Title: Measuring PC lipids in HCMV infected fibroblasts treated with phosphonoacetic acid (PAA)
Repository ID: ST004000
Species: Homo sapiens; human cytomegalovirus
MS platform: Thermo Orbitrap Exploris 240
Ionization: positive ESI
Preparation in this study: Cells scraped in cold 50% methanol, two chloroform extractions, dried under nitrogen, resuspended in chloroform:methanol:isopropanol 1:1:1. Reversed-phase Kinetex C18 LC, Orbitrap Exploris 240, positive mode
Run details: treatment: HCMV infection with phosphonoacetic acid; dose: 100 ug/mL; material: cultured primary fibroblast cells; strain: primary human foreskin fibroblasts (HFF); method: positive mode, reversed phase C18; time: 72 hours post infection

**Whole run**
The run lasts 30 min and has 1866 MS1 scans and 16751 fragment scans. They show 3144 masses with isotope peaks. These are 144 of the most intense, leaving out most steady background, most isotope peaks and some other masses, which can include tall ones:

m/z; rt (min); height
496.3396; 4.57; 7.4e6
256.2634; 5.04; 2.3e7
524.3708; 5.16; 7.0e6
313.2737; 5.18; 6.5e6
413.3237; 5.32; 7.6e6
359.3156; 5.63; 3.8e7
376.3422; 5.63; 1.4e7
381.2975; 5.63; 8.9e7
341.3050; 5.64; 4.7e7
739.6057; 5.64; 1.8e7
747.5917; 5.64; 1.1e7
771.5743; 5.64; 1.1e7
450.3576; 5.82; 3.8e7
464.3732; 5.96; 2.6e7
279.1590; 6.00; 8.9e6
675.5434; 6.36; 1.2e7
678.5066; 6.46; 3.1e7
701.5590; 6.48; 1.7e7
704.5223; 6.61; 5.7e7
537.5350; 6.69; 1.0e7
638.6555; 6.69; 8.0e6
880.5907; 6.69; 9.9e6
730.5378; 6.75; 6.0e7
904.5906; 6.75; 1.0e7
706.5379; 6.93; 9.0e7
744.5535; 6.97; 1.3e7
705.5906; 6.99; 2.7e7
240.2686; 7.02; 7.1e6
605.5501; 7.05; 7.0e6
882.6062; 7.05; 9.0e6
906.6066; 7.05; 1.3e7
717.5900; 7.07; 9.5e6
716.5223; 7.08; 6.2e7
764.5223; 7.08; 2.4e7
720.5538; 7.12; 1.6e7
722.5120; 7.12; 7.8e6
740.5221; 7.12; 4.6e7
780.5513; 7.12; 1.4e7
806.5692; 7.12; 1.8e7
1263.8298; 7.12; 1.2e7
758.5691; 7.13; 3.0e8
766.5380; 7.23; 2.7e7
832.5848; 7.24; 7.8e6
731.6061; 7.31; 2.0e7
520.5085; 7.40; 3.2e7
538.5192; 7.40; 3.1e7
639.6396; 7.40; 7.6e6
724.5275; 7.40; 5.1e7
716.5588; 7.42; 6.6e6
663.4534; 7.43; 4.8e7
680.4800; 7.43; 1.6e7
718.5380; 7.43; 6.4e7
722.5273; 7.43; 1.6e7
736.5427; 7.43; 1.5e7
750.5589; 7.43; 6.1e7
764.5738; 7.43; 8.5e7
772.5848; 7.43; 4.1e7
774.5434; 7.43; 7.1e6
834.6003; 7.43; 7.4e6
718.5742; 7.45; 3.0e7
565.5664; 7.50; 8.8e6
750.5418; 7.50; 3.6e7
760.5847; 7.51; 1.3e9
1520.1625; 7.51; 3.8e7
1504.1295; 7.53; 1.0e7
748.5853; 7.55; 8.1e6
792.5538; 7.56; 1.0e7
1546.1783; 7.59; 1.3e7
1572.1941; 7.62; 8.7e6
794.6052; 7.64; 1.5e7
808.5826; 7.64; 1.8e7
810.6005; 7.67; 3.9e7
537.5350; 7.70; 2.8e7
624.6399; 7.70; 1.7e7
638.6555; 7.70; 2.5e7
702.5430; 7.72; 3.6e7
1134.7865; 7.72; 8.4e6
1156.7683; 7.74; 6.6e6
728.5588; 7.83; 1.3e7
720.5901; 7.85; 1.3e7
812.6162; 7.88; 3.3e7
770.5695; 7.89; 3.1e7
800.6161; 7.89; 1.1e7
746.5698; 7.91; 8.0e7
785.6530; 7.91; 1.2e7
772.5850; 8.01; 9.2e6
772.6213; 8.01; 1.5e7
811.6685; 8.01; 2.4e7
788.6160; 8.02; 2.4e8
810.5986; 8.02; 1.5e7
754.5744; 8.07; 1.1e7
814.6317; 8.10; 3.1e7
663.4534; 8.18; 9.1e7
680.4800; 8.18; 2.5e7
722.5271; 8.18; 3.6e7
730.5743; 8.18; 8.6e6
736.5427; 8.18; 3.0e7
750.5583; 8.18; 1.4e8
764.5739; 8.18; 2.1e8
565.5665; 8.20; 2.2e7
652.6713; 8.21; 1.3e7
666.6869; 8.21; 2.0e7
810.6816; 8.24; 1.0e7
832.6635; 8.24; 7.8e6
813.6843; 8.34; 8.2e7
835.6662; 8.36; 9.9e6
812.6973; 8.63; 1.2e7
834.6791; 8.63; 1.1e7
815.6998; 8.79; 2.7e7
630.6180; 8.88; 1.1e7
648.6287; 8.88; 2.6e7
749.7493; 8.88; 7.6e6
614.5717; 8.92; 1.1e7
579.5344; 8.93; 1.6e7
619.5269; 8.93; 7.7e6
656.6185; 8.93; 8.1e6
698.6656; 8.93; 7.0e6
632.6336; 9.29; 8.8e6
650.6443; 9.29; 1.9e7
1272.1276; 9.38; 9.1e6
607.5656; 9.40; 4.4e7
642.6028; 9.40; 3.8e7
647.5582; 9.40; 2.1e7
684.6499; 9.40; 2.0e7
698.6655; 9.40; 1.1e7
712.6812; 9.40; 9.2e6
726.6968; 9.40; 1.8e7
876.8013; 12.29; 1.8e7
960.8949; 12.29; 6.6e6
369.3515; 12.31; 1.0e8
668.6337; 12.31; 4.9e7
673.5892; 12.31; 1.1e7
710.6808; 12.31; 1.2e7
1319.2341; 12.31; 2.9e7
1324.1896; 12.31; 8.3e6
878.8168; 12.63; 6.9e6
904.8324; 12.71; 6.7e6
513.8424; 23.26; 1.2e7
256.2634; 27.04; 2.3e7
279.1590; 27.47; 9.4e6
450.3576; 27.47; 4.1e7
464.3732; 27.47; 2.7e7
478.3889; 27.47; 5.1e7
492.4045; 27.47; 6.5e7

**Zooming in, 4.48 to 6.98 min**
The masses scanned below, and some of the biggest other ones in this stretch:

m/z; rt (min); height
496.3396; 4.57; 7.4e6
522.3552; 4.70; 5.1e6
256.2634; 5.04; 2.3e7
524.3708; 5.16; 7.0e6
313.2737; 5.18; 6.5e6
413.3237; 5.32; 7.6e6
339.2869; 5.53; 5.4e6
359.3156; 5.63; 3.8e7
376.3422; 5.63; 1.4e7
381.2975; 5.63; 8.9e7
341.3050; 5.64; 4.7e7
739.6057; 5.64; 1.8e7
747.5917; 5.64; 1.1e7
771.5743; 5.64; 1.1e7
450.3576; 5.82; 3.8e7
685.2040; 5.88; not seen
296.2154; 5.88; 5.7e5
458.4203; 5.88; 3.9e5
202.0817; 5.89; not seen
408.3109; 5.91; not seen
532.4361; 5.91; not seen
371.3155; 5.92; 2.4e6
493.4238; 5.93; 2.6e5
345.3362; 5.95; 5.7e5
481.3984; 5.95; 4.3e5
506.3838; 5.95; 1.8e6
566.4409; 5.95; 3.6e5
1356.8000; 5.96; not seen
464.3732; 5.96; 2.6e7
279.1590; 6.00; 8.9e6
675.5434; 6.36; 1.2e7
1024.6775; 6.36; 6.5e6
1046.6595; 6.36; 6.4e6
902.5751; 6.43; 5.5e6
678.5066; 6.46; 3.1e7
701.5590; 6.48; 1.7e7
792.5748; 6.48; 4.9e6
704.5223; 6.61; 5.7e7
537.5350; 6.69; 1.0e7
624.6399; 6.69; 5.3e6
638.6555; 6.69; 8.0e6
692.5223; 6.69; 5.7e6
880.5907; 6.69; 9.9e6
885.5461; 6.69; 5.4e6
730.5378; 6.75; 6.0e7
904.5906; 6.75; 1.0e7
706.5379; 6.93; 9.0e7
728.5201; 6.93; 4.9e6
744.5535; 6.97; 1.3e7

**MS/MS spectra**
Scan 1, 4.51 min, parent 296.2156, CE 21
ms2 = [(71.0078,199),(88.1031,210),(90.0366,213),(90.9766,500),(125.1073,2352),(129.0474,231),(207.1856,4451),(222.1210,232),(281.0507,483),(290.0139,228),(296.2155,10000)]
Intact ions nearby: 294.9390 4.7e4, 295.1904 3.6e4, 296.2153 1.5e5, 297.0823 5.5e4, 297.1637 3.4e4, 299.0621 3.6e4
Candidate ion formulas, none certain: C16H30N3S+ 0.37.

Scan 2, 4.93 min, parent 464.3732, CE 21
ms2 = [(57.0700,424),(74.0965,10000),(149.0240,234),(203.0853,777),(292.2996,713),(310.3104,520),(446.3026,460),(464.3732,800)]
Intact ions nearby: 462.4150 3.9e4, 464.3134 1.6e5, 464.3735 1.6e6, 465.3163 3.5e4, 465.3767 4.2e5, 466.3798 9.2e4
Tentative composition C28H50NO4+. (p = 0.78).
Assigned peaks: 57.0700: C4H9+; 74.0965: C4H12N+; 292.2996: C20H38N+; 310.3104: C20H40NO+; 464.3732: precursor

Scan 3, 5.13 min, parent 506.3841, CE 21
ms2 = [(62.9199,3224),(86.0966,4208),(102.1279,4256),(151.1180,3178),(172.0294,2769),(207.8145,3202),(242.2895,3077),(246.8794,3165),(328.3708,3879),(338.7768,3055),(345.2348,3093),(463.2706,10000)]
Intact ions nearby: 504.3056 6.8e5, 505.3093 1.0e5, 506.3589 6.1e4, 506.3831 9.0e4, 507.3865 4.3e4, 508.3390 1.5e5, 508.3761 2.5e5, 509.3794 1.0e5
Tentative composition C30H52NO5+. This scan alone may not settle the call.

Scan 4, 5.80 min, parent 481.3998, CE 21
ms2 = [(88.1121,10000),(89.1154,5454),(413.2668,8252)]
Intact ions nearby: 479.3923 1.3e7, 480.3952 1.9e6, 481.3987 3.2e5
Tentative composition C28H53N2O4+. Another ion of the same compound would help confirm this.

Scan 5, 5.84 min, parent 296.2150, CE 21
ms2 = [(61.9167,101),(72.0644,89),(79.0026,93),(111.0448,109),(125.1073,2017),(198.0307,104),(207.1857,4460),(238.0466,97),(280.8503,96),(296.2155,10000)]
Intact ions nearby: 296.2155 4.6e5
Candidate ion formulas, none certain: C16H30N3S+ 0.20.

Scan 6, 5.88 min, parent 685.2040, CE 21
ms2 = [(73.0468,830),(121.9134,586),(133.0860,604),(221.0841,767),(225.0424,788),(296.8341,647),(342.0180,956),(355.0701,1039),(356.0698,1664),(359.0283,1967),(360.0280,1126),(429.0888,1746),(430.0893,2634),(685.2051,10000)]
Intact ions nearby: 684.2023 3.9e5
Reads as siloxane background ion. (p = 0.95)

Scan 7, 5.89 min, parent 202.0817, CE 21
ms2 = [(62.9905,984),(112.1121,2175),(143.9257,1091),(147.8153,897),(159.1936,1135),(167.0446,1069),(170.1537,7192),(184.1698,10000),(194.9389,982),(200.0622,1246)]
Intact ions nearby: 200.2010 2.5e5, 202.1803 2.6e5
Neutral losses: H2O + NH3 to 167.0446.

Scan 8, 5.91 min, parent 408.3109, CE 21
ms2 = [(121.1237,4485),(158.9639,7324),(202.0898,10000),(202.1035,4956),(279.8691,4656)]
Tentative composition C24H42NO4+. Much of the strong signal is not assigned to this ion.

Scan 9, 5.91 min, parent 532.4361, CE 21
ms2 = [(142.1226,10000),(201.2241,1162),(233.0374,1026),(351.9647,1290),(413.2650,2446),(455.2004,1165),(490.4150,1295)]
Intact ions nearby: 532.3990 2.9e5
Candidate ion formulas, none certain: C33H58NO4+ 0.10.

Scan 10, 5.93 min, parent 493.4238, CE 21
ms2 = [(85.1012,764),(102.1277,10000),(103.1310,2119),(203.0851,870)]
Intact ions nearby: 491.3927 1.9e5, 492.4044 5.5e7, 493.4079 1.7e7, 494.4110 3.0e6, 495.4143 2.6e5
Unassigned. The spectrum may be mixed.

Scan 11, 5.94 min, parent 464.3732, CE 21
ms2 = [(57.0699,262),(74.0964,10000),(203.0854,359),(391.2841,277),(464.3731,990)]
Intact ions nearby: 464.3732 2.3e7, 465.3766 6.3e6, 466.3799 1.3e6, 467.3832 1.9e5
Tentative composition C28H50NO4+. (p = 0.78).
Assigned peaks: 74.0964: C4H12N+; 464.3731: precursor

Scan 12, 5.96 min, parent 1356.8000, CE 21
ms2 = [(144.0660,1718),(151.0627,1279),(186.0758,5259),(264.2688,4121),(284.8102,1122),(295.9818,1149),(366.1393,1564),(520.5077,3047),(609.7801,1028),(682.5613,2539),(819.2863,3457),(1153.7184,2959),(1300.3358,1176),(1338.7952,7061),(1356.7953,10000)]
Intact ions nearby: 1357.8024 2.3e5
Tentative composition C65H118N3O26+.

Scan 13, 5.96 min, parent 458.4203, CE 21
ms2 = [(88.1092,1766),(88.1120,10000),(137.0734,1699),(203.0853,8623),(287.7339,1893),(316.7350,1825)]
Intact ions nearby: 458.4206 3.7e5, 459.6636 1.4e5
Tentative composition C27H56NO4+.

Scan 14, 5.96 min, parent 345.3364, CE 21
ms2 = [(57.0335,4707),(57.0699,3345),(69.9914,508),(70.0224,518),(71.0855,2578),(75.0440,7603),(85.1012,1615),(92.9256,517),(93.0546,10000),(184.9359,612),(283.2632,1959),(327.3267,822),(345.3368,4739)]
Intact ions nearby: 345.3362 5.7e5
Lipid MG O-18:0 (C21H44O3, [M+H]+), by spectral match.
Assigned peaks: 57.0335: C3H5O+; 57.0699: C4H9+; 71.0855: C5H11+; 75.0440: C3H7O2+; 85.1012: C6H13+; 93.0546: C3H9O3+; 345.3368: precursor

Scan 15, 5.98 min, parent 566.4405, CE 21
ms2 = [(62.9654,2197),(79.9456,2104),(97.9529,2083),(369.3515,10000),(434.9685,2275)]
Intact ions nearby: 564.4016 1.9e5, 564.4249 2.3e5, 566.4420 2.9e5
Tentative composition C33H60NO6+. This scan alone may not settle the call. (p = 0.80).
Assigned peaks: 369.3515: C27H45+
Ranked candidates for C33H56O6 [M+NH4]+: cholesteryl galactoside, CC(C)CCCC(C)C1CCC2C3CC=C4CC(OC5OC(CO)C(O)C(O)C5O)CCC4(C)C3CCC12C (10%); other (90%)

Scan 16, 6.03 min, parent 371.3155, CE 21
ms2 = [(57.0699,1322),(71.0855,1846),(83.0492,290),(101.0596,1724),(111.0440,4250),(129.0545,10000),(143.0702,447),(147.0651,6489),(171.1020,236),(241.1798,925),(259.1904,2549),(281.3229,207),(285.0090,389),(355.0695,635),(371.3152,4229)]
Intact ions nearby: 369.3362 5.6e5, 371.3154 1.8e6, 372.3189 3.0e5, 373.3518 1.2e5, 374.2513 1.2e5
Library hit: Di(2-ethylhexyl) adipate; C22H42O4; [M+H]+; CCCCC(CC)COC(=O)CCCCC(=O)OCC(CC)CCCC. Compound class: Lipids and lipid-like molecules / Fatty Acyls.
Assigned peaks: 57.0699: C4H9+; 71.0855: C5H11+; 83.0492: C5H7O+; 101.0596: C5H9O2+; 111.0440: C6H7O2+; 129.0545: C6H9O3+; 147.0651: C6H11O4+; 241.1798: C14H25O3+; 259.1904: C14H27O4+; 371.3152: precursor

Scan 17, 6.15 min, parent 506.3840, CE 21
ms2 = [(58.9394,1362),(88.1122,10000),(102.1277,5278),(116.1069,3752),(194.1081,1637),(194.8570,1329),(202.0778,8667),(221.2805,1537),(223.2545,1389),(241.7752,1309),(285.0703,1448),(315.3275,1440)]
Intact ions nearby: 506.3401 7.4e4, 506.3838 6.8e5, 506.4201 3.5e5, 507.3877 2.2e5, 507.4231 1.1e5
Ion formula C30H52NO5+; adduct and structure open. (p = 0.94).
Assigned peaks: 88.1122: C5H14N+; 102.1277: C6H16N+; 116.1069: C6H14NO+; 194.1081: C15H14+•; 202.0778: C16H10+•

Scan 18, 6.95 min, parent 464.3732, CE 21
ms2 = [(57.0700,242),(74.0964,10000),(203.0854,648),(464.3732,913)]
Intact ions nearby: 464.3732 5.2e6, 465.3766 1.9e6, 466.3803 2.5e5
Tentative composition C28H50NO4+. (p = 0.78).
Assigned peaks: 74.0964: C4H12N+; 464.3732: precursor

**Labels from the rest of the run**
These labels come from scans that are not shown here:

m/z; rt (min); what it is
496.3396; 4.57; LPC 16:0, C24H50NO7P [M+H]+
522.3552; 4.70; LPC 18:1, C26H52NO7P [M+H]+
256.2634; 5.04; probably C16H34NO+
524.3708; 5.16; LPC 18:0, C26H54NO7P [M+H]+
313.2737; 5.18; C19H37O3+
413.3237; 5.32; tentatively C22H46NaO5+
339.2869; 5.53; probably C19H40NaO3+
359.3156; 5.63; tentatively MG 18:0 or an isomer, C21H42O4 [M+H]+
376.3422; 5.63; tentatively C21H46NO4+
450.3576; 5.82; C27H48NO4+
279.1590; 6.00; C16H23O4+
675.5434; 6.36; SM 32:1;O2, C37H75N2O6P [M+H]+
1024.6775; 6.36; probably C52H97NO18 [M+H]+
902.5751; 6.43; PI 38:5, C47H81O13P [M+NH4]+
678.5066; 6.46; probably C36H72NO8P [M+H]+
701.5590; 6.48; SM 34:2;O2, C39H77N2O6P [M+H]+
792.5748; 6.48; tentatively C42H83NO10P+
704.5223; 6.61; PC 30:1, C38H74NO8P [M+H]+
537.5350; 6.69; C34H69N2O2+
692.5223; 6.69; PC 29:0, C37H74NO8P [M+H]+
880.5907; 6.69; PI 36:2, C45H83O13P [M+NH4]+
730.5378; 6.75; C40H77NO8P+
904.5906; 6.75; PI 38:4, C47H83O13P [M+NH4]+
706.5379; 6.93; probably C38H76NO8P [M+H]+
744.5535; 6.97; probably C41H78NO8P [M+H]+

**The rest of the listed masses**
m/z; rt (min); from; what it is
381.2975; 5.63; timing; probably [M+Na]+ of the molecule that gives 359.3156 (tentatively MG 18:0 or an isomer)
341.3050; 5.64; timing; probably [M+H-H2O]+ of the molecule that gives 359.3156 (tentatively MG 18:0 or an isomer)
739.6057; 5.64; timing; probably [2M+Na]+ of the molecule that gives 359.3156 (tentatively MG 18:0 or an isomer)
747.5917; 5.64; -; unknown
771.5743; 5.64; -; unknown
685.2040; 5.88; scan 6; probably a siloxane background ion (not in the survey scan, so doubtful)
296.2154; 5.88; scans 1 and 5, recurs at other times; unknown (perhaps background, or a peak's tail)
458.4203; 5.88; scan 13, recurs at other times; tentatively C27H56NO4+ (perhaps background, or a peak's tail)
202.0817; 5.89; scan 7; unknown
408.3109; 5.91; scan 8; tentatively C24H42NO4+ (the spectrum may be mixed) (not in the survey scan, so doubtful)
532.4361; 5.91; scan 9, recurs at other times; unknown (perhaps background, or a peak's tail)
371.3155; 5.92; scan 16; putatively Di(2-ethylhexyl) adipate, C22H42O4 [M+H]+, usually a lab contaminant
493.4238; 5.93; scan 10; unknown
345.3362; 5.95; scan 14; putatively MG O-18:0, C21H44O3 [M+H]+
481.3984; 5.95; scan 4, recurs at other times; tentatively C28H53N2O4+ (perhaps background, or a peak's tail)
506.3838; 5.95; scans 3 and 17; tentatively C30H52NO5+
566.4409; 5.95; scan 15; tentatively C33H60NO6+
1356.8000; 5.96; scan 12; tentatively C65H118N3O26+ (not in the survey scan, so doubtful)
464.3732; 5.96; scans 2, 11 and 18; tentatively C28H50NO4+
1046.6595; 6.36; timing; probably [M+Na]+ of the molecule that gives 1024.6775 (C52H97NO18)
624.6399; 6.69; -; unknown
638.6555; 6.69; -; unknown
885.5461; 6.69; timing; probably [M+Na]+ of the molecule that gives 880.5907 (PI 36:2)
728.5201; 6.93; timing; probably [M+Na]+ of the molecule that gives 706.5379 (C38H76NO8P)

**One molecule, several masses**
- At 5.63 min, 4 masses probably come from one molecule, tentatively MG 18:0 or an isomer (C21H42O4): 359.3156 [M+H]+, 381.2975 [M+Na]+, 341.3050 [M+H-H2O]+ and 739.6057 [2M+Na]+.
- At 6.36 min, 2 masses probably come from one molecule, C52H97NO18: 1024.6775 [M+H]+ and 1046.6595 [M+Na]+.
- At 6.69 min, 2 masses probably come from one molecule, PI 36:2 (C45H83O13P): 880.5907 [M+NH4]+ and 885.5461 [M+Na]+.
- At 6.93 min, 2 masses probably come from one molecule, C38H76NO8P: 706.5379 [M+H]+ and 728.5201 [M+Na]+.